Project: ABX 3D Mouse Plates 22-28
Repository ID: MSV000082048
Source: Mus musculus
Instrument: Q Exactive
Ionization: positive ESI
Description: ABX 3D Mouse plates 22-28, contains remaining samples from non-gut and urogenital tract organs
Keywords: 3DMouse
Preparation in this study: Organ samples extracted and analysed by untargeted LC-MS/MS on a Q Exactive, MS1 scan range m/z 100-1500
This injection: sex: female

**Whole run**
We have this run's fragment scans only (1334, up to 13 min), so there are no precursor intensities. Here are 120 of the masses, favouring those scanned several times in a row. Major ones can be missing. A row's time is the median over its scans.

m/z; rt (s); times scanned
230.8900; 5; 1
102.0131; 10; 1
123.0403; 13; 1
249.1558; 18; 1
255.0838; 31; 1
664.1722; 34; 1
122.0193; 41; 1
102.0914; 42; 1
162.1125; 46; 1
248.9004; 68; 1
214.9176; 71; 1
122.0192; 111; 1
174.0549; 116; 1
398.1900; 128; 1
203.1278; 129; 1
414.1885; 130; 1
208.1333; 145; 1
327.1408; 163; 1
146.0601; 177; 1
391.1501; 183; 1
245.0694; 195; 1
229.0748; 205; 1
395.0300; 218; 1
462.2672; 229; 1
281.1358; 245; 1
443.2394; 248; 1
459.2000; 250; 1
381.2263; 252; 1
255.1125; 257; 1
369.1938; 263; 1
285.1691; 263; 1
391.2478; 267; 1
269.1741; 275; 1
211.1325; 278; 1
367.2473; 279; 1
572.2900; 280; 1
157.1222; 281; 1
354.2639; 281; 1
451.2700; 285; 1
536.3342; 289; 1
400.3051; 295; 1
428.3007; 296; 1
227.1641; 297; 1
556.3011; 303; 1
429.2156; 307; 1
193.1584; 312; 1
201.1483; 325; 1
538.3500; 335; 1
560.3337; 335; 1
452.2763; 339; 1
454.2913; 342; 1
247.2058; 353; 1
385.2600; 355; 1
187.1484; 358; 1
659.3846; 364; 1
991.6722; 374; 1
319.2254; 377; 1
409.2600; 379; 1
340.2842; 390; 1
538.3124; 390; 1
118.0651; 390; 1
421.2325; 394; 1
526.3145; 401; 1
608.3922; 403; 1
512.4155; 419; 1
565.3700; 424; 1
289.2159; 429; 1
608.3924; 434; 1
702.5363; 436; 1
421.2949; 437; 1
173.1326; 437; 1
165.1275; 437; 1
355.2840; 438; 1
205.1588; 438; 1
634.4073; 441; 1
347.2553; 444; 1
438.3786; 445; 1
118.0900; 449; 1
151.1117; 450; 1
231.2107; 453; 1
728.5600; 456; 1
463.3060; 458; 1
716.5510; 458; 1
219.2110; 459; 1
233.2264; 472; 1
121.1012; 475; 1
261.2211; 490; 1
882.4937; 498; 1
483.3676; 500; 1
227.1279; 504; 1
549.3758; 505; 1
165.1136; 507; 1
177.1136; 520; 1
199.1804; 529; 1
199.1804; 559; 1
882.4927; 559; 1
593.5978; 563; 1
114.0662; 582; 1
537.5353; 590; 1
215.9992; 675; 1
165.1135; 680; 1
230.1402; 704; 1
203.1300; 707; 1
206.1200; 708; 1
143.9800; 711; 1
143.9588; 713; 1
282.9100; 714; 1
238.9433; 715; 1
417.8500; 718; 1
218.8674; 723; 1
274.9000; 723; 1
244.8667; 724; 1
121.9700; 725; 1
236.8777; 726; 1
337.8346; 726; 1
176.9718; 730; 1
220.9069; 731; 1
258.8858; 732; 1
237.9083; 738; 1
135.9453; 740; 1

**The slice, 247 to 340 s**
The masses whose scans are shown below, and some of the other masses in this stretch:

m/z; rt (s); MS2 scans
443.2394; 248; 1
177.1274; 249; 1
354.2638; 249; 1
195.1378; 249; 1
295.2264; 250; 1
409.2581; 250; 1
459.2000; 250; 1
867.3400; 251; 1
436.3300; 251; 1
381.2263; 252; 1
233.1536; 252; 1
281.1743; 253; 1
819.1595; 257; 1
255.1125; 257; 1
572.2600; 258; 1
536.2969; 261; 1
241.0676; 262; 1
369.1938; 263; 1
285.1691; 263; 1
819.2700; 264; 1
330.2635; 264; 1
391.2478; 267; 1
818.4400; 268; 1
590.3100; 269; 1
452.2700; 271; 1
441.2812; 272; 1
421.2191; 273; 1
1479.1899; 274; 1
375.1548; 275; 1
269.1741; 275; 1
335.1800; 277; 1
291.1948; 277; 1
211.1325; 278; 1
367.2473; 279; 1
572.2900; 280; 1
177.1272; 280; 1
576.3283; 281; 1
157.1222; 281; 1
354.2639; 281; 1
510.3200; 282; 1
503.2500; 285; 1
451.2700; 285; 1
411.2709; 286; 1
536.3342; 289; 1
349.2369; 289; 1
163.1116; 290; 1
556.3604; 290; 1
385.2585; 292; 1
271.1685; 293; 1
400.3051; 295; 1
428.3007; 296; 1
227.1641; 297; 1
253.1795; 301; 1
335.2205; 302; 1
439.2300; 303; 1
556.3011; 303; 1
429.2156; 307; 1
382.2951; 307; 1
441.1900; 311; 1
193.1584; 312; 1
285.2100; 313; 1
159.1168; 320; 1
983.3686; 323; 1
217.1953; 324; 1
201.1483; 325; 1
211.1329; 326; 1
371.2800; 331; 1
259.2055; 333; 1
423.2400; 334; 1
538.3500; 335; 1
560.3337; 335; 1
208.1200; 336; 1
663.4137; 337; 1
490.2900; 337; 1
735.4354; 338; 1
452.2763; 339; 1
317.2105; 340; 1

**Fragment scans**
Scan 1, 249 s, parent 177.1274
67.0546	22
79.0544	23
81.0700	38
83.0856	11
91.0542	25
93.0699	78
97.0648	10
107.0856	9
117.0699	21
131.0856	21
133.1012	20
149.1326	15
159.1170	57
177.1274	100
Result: Ion formula C12H17O+; adduct and structure open.
Peak formulas, by exact mass: 67.0546: C5H7+ | 79.0544: C6H7+ (C6H10O lost) | 81.0700: C6H9+ (C6H8O lost) | 83.0856: C6H11+ (C6H6O lost) | 91.0542: C7H7+ (C5H10O lost) | 93.0699: C7H9+ (C5H8O lost) | 97.0648: C6H9O+ (C6H8 lost) | 107.0856: C8H11+ (C4H6O lost) | 117.0699: C9H9+ (C3H8O lost) | 131.0856: C10H11+ (C2H6O lost) | 133.1012: C10H13+ (C2H4O lost) | 149.1326: C11H17+ (CO lost) | 159.1170: C12H15+ (H2O lost) | 177.1274: precursor

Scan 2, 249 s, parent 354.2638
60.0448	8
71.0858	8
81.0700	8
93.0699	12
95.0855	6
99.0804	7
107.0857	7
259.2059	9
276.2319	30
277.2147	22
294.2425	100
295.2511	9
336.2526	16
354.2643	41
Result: Ion formula C20H36NO4+; adduct and structure open.
Peak formulas, by exact mass: 60.0448: C2H6NO+ | 71.0858: C5H11+ | 81.0700: C6H9+ | 93.0699: C7H9+ | 95.0855: C7H11+ | 99.0804: C6H11O+ | 107.0857: C8H11+ | 259.2059: C18H27O+ | 276.2319: C18H30NO+ (C2H6O3 lost) | 294.2425: C18H32NO2+ (C2H4O2 lost) | 336.2526: C20H34NO3+ (H2O lost) | 354.2643: precursor

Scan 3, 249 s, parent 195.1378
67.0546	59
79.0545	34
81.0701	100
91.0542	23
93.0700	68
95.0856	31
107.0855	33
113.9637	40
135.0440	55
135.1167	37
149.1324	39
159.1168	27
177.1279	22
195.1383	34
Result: Ion formula C12H19O2+; adduct and structure open.
Peak formulas, by exact mass: 67.0546: C5H7+ | 79.0545: C6H7+ | 81.0701: C6H9+ | 91.0542: C7H7+ | 93.0700: C7H9+ | 95.0856: C7H11+ | 107.0855: C8H11+ (C4H8O2 lost) | 135.1167: C10H15+ (C2H4O2 lost) | 149.1324: C11H17+ (CH2O2 lost) | 159.1168: C12H15+ (2 H2O lost) | 177.1279: C12H17O+ (H2O lost) | 195.1383: precursor

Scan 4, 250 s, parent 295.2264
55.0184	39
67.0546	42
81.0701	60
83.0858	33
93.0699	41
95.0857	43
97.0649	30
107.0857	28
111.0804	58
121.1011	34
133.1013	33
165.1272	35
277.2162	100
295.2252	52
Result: Ion formula C18H31O3+; adduct and structure open.
Peak formulas, by exact mass: 55.0184: C3H3O+ | 67.0546: C5H7+ | 81.0701: C6H9+ | 83.0858: C6H11+ | 93.0699: C7H9+ | 95.0857: C7H11+ | 97.0649: C6H9O+ | 107.0857: C8H11+ | 111.0804: C7H11O+ | 121.1011: C9H13+ | 133.1013: C10H13+ | 165.1272: C11H17O+ | 277.2162: C18H29O2+ (H2O lost) | 295.2252: precursor

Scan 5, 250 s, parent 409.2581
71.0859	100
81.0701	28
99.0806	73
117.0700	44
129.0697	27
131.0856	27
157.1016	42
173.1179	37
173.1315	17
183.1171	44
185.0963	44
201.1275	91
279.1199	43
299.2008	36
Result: Ion formula C23H37O6+; adduct and structure open. Class: Fatty Acyls.
Peak formulas, by exact mass: 71.0859: C5H11+ | 81.0701: C6H9+ | 99.0806: C6H11O+ | 117.0700: C9H9+ | 129.0697: C10H9+ | 131.0856: C10H11+ | 157.1016: C12H13+ | 173.1179: C9H17O3+ | 183.1171: C14H15+ | 185.0963: C13H13O+ | 201.1275: C14H17O+ | 299.2008: C20H27O2+

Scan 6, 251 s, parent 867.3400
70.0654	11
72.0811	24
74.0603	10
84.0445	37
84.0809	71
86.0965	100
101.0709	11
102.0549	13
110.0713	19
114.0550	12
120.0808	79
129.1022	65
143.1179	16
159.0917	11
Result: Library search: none. No formula scored well. Low-mass fragments fit 159.0917 C10H11N2+, 143.1179 C7H15N2O+, 129.1022 C6H13N2O+, 120.0808 C8H10N+, 114.0550 C5H8NO2+, 110.0713 C5H8N3+, 102.0549 C4H8NO2+, 101.0709 C4H9N2O+, 86.0965 C5H12N+, 84.0809 C5H10N+, 84.0445 C4H6NO+, 74.0603 C3H8NO+, 72.0811 C4H10N+, 70.0654 C4H8N+. Commonly read as 120.0808 (phenylalanine immonium), 110.0713 (histidine immonium), 86.0965 (leucine or isoleucine immonium), though other structures fit.

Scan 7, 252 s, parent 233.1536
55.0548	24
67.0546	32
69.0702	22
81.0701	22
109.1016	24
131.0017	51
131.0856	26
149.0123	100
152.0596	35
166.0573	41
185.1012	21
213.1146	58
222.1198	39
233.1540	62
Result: Ion formula probably C15H21O2+. Much of the strong signal is not assigned to this ion.

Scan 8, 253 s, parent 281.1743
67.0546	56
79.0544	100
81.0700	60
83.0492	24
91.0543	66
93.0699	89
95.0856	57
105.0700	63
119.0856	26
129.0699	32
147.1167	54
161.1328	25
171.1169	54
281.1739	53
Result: Ion formula C16H25O4+; adduct and structure open.
Peak formulas, by exact mass: 67.0546: C5H7+ | 79.0544: C6H7+ | 81.0700: C6H9+ | 83.0492: C5H7O+ | 91.0543: C7H7+ | 93.0699: C7H9+ | 95.0856: C7H11+ | 105.0700: C8H9+ | 119.0856: C9H11+ | 129.0699: C10H9+ | 147.1167: C11H15+ | 161.1328: C12H17+ | 171.1169: C13H15+ | 281.1739: precursor

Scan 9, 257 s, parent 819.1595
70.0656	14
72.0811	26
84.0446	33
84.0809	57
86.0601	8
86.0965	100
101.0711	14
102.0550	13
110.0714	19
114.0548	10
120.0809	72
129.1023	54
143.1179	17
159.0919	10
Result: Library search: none. No formula scored well. Low-mass fragments fit 159.0919 C10H11N2+, 143.1179 C7H15N2O+, 129.1023 C6H13N2O+, 120.0809 C8H10N+, 114.0548 C5H8NO2+, 110.0714 C5H8N3+, 102.0550 C4H8NO2+, 101.0711 C4H9N2O+, 86.0965 C5H12N+, 86.0601 C4H8NO+, 84.0809 C5H10N+, 84.0446 C4H6NO+, 72.0811 C4H10N+, 70.0656 C4H8N+. Commonly read as 120.0809 (phenylalanine immonium), 110.0714 (histidine immonium), 86.0965 (leucine or isoleucine immonium), though other structures fit.

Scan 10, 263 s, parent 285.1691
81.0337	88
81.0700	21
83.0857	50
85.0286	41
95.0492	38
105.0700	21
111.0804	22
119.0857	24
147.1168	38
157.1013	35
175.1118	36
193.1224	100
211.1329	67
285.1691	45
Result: Ion formula C15H25O5+; adduct and structure open. Class: Fatty Acyls.
Peak formulas, by exact mass: 81.0337: C5H5O+ | 81.0700: C6H9+ | 83.0857: C6H11+ | 85.0286: C4H5O2+ | 95.0492: C6H7O+ | 105.0700: C8H9+ | 111.0804: C7H11O+ | 119.0857: C9H11+ | 147.1168: C11H15+ | 157.1013: C12H13+ | 175.1118: C12H15O+ | 193.1224: C12H17O2+ (C3H8O3 lost) | 211.1329: C12H19O3+ (C3H6O2 lost) | 285.1691: precursor

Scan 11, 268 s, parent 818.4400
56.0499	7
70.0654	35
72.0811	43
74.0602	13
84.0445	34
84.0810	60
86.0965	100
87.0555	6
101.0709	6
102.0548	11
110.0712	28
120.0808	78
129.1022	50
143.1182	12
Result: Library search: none. No formula scored well. Low-mass fragments fit 143.1182 C7H15N2O+, 129.1022 C6H13N2O+, 120.0808 C8H10N+, 110.0712 C5H8N3+, 102.0548 C4H8NO2+, 101.0709 C4H9N2O+, 87.0555 C3H7N2O+, 86.0965 C5H12N+, 84.0810 C5H10N+, 84.0445 C4H6NO+, 74.0602 C3H8NO+, 72.0811 C4H10N+, 70.0654 C4H8N+, 56.0499 C3H6N+. Commonly read as 120.0808 (phenylalanine immonium), 110.0712 (histidine immonium), 84.0810 (lysine or pipecolate immonium), though other structures fit.

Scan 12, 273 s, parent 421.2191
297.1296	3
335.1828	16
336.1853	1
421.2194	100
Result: Ion formula C21H34NaO7+; adduct and structure open. Class: Carboxylic acids and derivatives.
Peak formulas, by exact mass: 335.1828: C17H28NaO5+ (C4H6O2 lost) | 421.2194: precursor

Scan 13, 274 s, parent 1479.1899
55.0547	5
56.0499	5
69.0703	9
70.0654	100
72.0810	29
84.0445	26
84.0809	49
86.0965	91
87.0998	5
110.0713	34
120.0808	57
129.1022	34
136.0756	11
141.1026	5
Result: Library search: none. No formula scored well. Low-mass fragments fit 136.0756 C8H10NO+, 129.1022 C6H13N2O+, 120.0808 C8H10N+, 110.0713 C5H8N3+, 86.0965 C5H12N+, 84.0809 C5H10N+, 84.0445 C4H6NO+, 72.0810 C4H10N+, 70.0654 C4H8N+, 69.0703 C5H9+. Commonly read as 120.0808 (phenylalanine immonium), 110.0713 (histidine immonium), 86.0965 (leucine or isoleucine immonium), though other structures fit.

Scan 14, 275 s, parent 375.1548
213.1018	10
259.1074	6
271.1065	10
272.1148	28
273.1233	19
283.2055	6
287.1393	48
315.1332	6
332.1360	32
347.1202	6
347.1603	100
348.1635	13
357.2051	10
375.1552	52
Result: C19H23N2O6+; most likely C19H22N2O6 as [M+H]+. No structure assigned.
Peak formulas, by exact mass: 213.1018: C13H13N2O+ | 259.1074: C14H15N2O3+ | 272.1148: C15H16N2O3+• | 273.1233: C15H17N2O3+ | 287.1393: C16H19N2O3+ (C3H4O3 lost) | 315.1332: C17H19N2O4+ (C2H4O2 lost) | 332.1360: C17H20N2O5+• | 347.1603: C18H23N2O5+ (CO lost) | 375.1552: precursor
Ranked candidates for C19H22N2O6 [M+H]+: 27% Cc1c(C=O)[nH]c(Cc2[nH]c(C=O)c(C)c2CCC(=O)O)c1CCC(=O)O | 4% COC(=O)CCc1c(C=O)[nH]c(C=C2NC(=O)C(CCC(=O)O)=C2C)c1C (in silico) | 3% COC(=O)CCc1c(C=C2NC(=O)C(C)=C2CCC(=O)O)[nH]c(C=O)c1C (in silico) | 66% not listed

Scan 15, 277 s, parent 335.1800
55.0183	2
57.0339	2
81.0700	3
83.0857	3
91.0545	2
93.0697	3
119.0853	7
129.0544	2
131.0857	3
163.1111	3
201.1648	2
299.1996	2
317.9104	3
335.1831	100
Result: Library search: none. Candidate ion formulas, none certain: C14H27N2O7+, score 0.09. Low-mass fragments fit 131.0857 C10H11+, 129.0544 C6H9O3+, 119.0853 C9H11+, 93.0697 C7H9+, 91.0545 C7H7+, 83.0857 C6H11+, 81.0700 C6H9+, 57.0339 C3H5O+, 55.0183 C3H3O+. Commonly read as 91.0545 (benzyl or tropylium), though other structures fit.

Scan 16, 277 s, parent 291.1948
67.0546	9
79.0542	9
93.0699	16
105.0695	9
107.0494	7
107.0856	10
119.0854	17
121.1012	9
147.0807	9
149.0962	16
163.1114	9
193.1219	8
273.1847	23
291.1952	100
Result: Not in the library, but it fragments like FA 18:4 offset by +13.9793 = +O -H2. (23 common, 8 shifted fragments) That gives C18H26O3 ([M+H]+). The scaffold is a hypothesis.
Peak formulas, by exact mass: 67.0546: C5H7+ | 79.0542: C6H7+ | 93.0699: C7H9+ | 105.0695: C8H9+ | 107.0494: C7H7O+ | 107.0856: C8H11+ | 119.0854: C9H11+ | 121.1012: C9H13+ | 147.0807: C10H11O+ | 149.0962: C10H13O+ | 163.1114: C11H15O+ | 273.1847: C18H25O2+ (H2O lost) | 291.1952: precursor

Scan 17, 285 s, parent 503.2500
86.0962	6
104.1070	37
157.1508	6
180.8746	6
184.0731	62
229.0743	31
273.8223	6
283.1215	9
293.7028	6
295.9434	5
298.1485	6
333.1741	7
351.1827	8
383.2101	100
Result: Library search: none. Candidate ion formulas, none certain: C25H35N4O7+, score 0.08. Low-mass fragments fit 104.1070 C5H14NO+, 86.0962 C5H12N+. Commonly read as 104.1070 (choline), though other structures fit.

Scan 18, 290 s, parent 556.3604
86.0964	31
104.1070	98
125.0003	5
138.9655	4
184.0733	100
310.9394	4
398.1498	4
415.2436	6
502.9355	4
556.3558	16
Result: A weak lead: LPC 18:0;O2, C26H54NO9P, [M+H]+.
Peak formulas, by exact mass: 86.0964: C5H12N+ | 104.1070: C5H14NO+ | 125.0003: C2H6O4P+ | 184.0733: C5H15NO4P+ | 556.3558: precursor

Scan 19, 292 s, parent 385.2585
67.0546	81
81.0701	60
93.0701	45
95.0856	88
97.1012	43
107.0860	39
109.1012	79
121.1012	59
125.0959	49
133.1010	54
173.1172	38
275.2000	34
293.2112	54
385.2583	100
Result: A weak lead: MG 18:3;O2, C21H36O6, [M+H]+.
Peak formulas, by exact mass: 67.0546: C5H7+ | 81.0701: C6H9+ | 93.0701: C7H9+ | 95.0856: C7H11+ | 97.1012: C7H13+ | 107.0860: C8H11+ | 109.1012: C8H13+ | 121.1012: C9H13+ | 125.0959: C8H13O+ | 133.1010: C10H13+ | 173.1172: C9H17O3+ | 275.2000: C18H27O2+ | 293.2112: C18H29O3+ (C3H8O3 lost) | 385.2583: precursor

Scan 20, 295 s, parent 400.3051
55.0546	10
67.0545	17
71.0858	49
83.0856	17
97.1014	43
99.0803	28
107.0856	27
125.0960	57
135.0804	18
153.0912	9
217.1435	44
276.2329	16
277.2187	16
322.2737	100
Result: Ion formula probably C22H42NO5+.
Peak formulas, by exact mass: 55.0546: C4H7+ | 67.0545: C5H7+ | 71.0858: C5H11+ | 83.0856: C6H11+ | 97.1014: C7H13+ | 99.0803: C6H11O+ | 107.0856: C8H11+ | 125.0960: C8H13O+ | 135.0804: C9H11O+ | 153.0912: C9H13O2+ | 217.1435: C11H21O4+ | 322.2737: C20H36NO2+ (C2H6O3 lost)

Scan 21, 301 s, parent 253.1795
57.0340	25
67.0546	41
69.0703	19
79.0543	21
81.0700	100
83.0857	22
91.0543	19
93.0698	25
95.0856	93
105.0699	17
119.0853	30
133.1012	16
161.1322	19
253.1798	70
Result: Ion formula C15H25O3+; adduct and structure open.
Peak formulas, by exact mass: 57.0340: C3H5O+ | 67.0546: C5H7+ | 69.0703: C5H9+ | 79.0543: C6H7+ | 81.0700: C6H9+ | 83.0857: C6H11+ | 91.0543: C7H7+ | 93.0698: C7H9+ | 95.0856: C7H11+ | 105.0699: C8H9+ | 119.0853: C9H11+ | 133.1012: C10H13+ | 161.1322: C12H17+ (C3H8O3 lost) | 253.1798: precursor

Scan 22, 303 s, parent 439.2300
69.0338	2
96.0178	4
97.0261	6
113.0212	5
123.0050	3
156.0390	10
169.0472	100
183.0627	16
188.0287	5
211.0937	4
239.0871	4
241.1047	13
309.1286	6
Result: Ion formula probably C21H36NaO8+.
Peak formulas, by exact mass: 97.0261: C3H6NaO2+ | 113.0212: C3H6NaO3+ | 169.0472: C6H10NaO4+ | 183.0627: C7H12NaO4+ | 211.0937: C9H16NaO4+ | 241.1047: C10H18NaO5+

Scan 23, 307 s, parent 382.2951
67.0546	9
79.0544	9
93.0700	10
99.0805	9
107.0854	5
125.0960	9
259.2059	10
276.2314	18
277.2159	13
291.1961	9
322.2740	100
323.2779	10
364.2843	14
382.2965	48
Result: Ion formula C22H40NO4+; adduct and structure open.
Peak formulas, by exact mass: 67.0546: C5H7+ | 79.0544: C6H7+ | 93.0700: C7H9+ | 99.0805: C6H11O+ | 107.0854: C8H11+ | 125.0960: C8H13O+ | 276.2314: C18H30NO+ | 277.2159: C18H29O2+ | 322.2740: C20H36NO2+ (C2H4O2 lost) | 364.2843: C22H38NO3+ (H2O lost) | 382.2965: precursor

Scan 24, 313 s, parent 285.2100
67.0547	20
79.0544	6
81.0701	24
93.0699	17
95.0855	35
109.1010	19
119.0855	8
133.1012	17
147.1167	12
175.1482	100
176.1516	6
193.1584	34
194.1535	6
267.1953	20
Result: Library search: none. No formula scored well. Low-mass fragments fit 109.1010 C8H13+, 95.0855 C7H11+, 93.0699 C7H9+, 81.0701 C6H9+, 79.0544 C6H7+, 67.0547 C5H7+.

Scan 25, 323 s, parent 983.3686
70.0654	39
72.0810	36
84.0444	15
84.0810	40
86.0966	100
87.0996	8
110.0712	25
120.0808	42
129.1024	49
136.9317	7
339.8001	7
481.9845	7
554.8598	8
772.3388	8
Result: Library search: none. No formula scored well. Low-mass fragments fit 129.1024 C6H13N2O+, 120.0808 C8H10N+, 110.0712 C5H8N3+, 86.0966 C5H12N+, 84.0810 C5H10N+, 84.0444 C4H6NO+, 72.0810 C4H10N+, 70.0654 C4H8N+. Commonly read as 120.0808 (phenylalanine immonium), 110.0712 (histidine immonium), 86.0966 (leucine or isoleucine immonium), though other structures fit.

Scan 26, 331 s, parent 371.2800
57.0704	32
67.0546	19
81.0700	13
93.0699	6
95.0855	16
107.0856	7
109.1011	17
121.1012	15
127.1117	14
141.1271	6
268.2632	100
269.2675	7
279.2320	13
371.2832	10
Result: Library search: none. Candidate ion formulas, none certain: C22H35N4O+, score 0.27. Low-mass fragments fit 127.1117 C8H15O+, 121.1012 C9H13+, 109.1011 C8H13+, 107.0856 C8H11+, 95.0855 C7H11+, 93.0699 C7H9+, 81.0700 C6H9+, 67.0546 C5H7+, 57.0704 C4H9+.

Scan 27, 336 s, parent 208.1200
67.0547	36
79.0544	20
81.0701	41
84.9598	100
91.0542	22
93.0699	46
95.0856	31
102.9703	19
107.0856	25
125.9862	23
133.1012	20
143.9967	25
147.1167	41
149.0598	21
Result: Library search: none. No formula scored well. Low-mass fragments fit 133.1012 C10H13+.

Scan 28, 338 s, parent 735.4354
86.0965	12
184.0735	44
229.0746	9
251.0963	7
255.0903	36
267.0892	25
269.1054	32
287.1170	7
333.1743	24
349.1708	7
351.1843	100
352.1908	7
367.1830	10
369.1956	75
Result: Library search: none. No formula scored well. Low-mass fragments fit 86.0965 C5H12N+.

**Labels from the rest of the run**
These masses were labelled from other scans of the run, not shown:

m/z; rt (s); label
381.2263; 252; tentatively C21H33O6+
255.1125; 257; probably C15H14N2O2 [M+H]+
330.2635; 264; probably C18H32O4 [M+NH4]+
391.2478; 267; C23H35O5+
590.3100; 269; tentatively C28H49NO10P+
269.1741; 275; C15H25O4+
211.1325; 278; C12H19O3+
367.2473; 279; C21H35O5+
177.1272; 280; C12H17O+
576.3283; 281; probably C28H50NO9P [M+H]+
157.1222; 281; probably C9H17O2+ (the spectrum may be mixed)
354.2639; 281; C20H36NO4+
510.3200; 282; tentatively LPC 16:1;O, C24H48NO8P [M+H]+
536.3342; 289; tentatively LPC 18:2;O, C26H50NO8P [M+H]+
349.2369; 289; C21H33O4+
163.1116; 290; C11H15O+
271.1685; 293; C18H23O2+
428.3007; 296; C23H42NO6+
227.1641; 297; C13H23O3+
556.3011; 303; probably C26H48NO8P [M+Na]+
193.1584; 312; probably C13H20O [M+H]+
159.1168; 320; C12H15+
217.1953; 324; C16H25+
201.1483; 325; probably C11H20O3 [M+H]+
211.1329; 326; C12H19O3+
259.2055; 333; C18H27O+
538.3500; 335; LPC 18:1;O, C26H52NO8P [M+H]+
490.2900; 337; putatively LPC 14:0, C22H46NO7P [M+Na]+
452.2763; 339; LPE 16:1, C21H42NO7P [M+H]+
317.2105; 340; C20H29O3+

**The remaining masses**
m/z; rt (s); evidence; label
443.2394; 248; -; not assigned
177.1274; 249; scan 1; C12H17O+
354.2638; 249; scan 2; C20H36NO4+
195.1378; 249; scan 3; C12H19O2+
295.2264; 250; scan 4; C18H31O3+
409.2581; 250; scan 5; C23H37O6+
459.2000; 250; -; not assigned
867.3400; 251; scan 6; not assigned
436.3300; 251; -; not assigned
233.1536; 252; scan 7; tentatively C15H21O2+ (the spectrum may be mixed)
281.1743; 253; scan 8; C16H25O4+
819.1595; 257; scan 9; not assigned
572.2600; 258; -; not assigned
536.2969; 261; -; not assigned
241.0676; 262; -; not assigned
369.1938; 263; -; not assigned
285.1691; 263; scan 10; C15H25O5+
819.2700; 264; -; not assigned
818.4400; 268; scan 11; not assigned
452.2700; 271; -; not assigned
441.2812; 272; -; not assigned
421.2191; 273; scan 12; C21H34NaO7+
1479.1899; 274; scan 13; not assigned
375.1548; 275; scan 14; probably C19H22N2O6 [M+H]+
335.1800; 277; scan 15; not assigned
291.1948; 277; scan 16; probably C18H26O3 [M+H]+
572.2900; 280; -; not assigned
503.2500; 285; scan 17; not assigned
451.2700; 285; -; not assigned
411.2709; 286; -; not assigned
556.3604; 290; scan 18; tentatively LPC 18:0;O2, C26H54NO9P [M+H]+
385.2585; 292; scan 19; tentatively MG 18:3;O2, C21H36O6 [M+H]+
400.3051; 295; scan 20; tentatively C22H42NO5+
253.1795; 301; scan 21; C15H25O3+
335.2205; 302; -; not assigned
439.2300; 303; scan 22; tentatively C21H36NaO8+
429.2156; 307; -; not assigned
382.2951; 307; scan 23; C22H40NO4+
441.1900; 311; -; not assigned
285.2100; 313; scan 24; not assigned
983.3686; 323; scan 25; not assigned
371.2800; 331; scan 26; not assigned
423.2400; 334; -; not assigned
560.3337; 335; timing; probably [M+Na]+ of the molecule that gives 538.3500 (LPC 18:1;O)
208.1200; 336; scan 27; not assigned
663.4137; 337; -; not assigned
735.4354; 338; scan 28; not assigned

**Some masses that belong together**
- At 335 s, 2 masses probably come from one molecule, LPC 18:1;O (C26H52NO8P): 538.3500 [M+H]+ and 560.3337 [M+Na]+.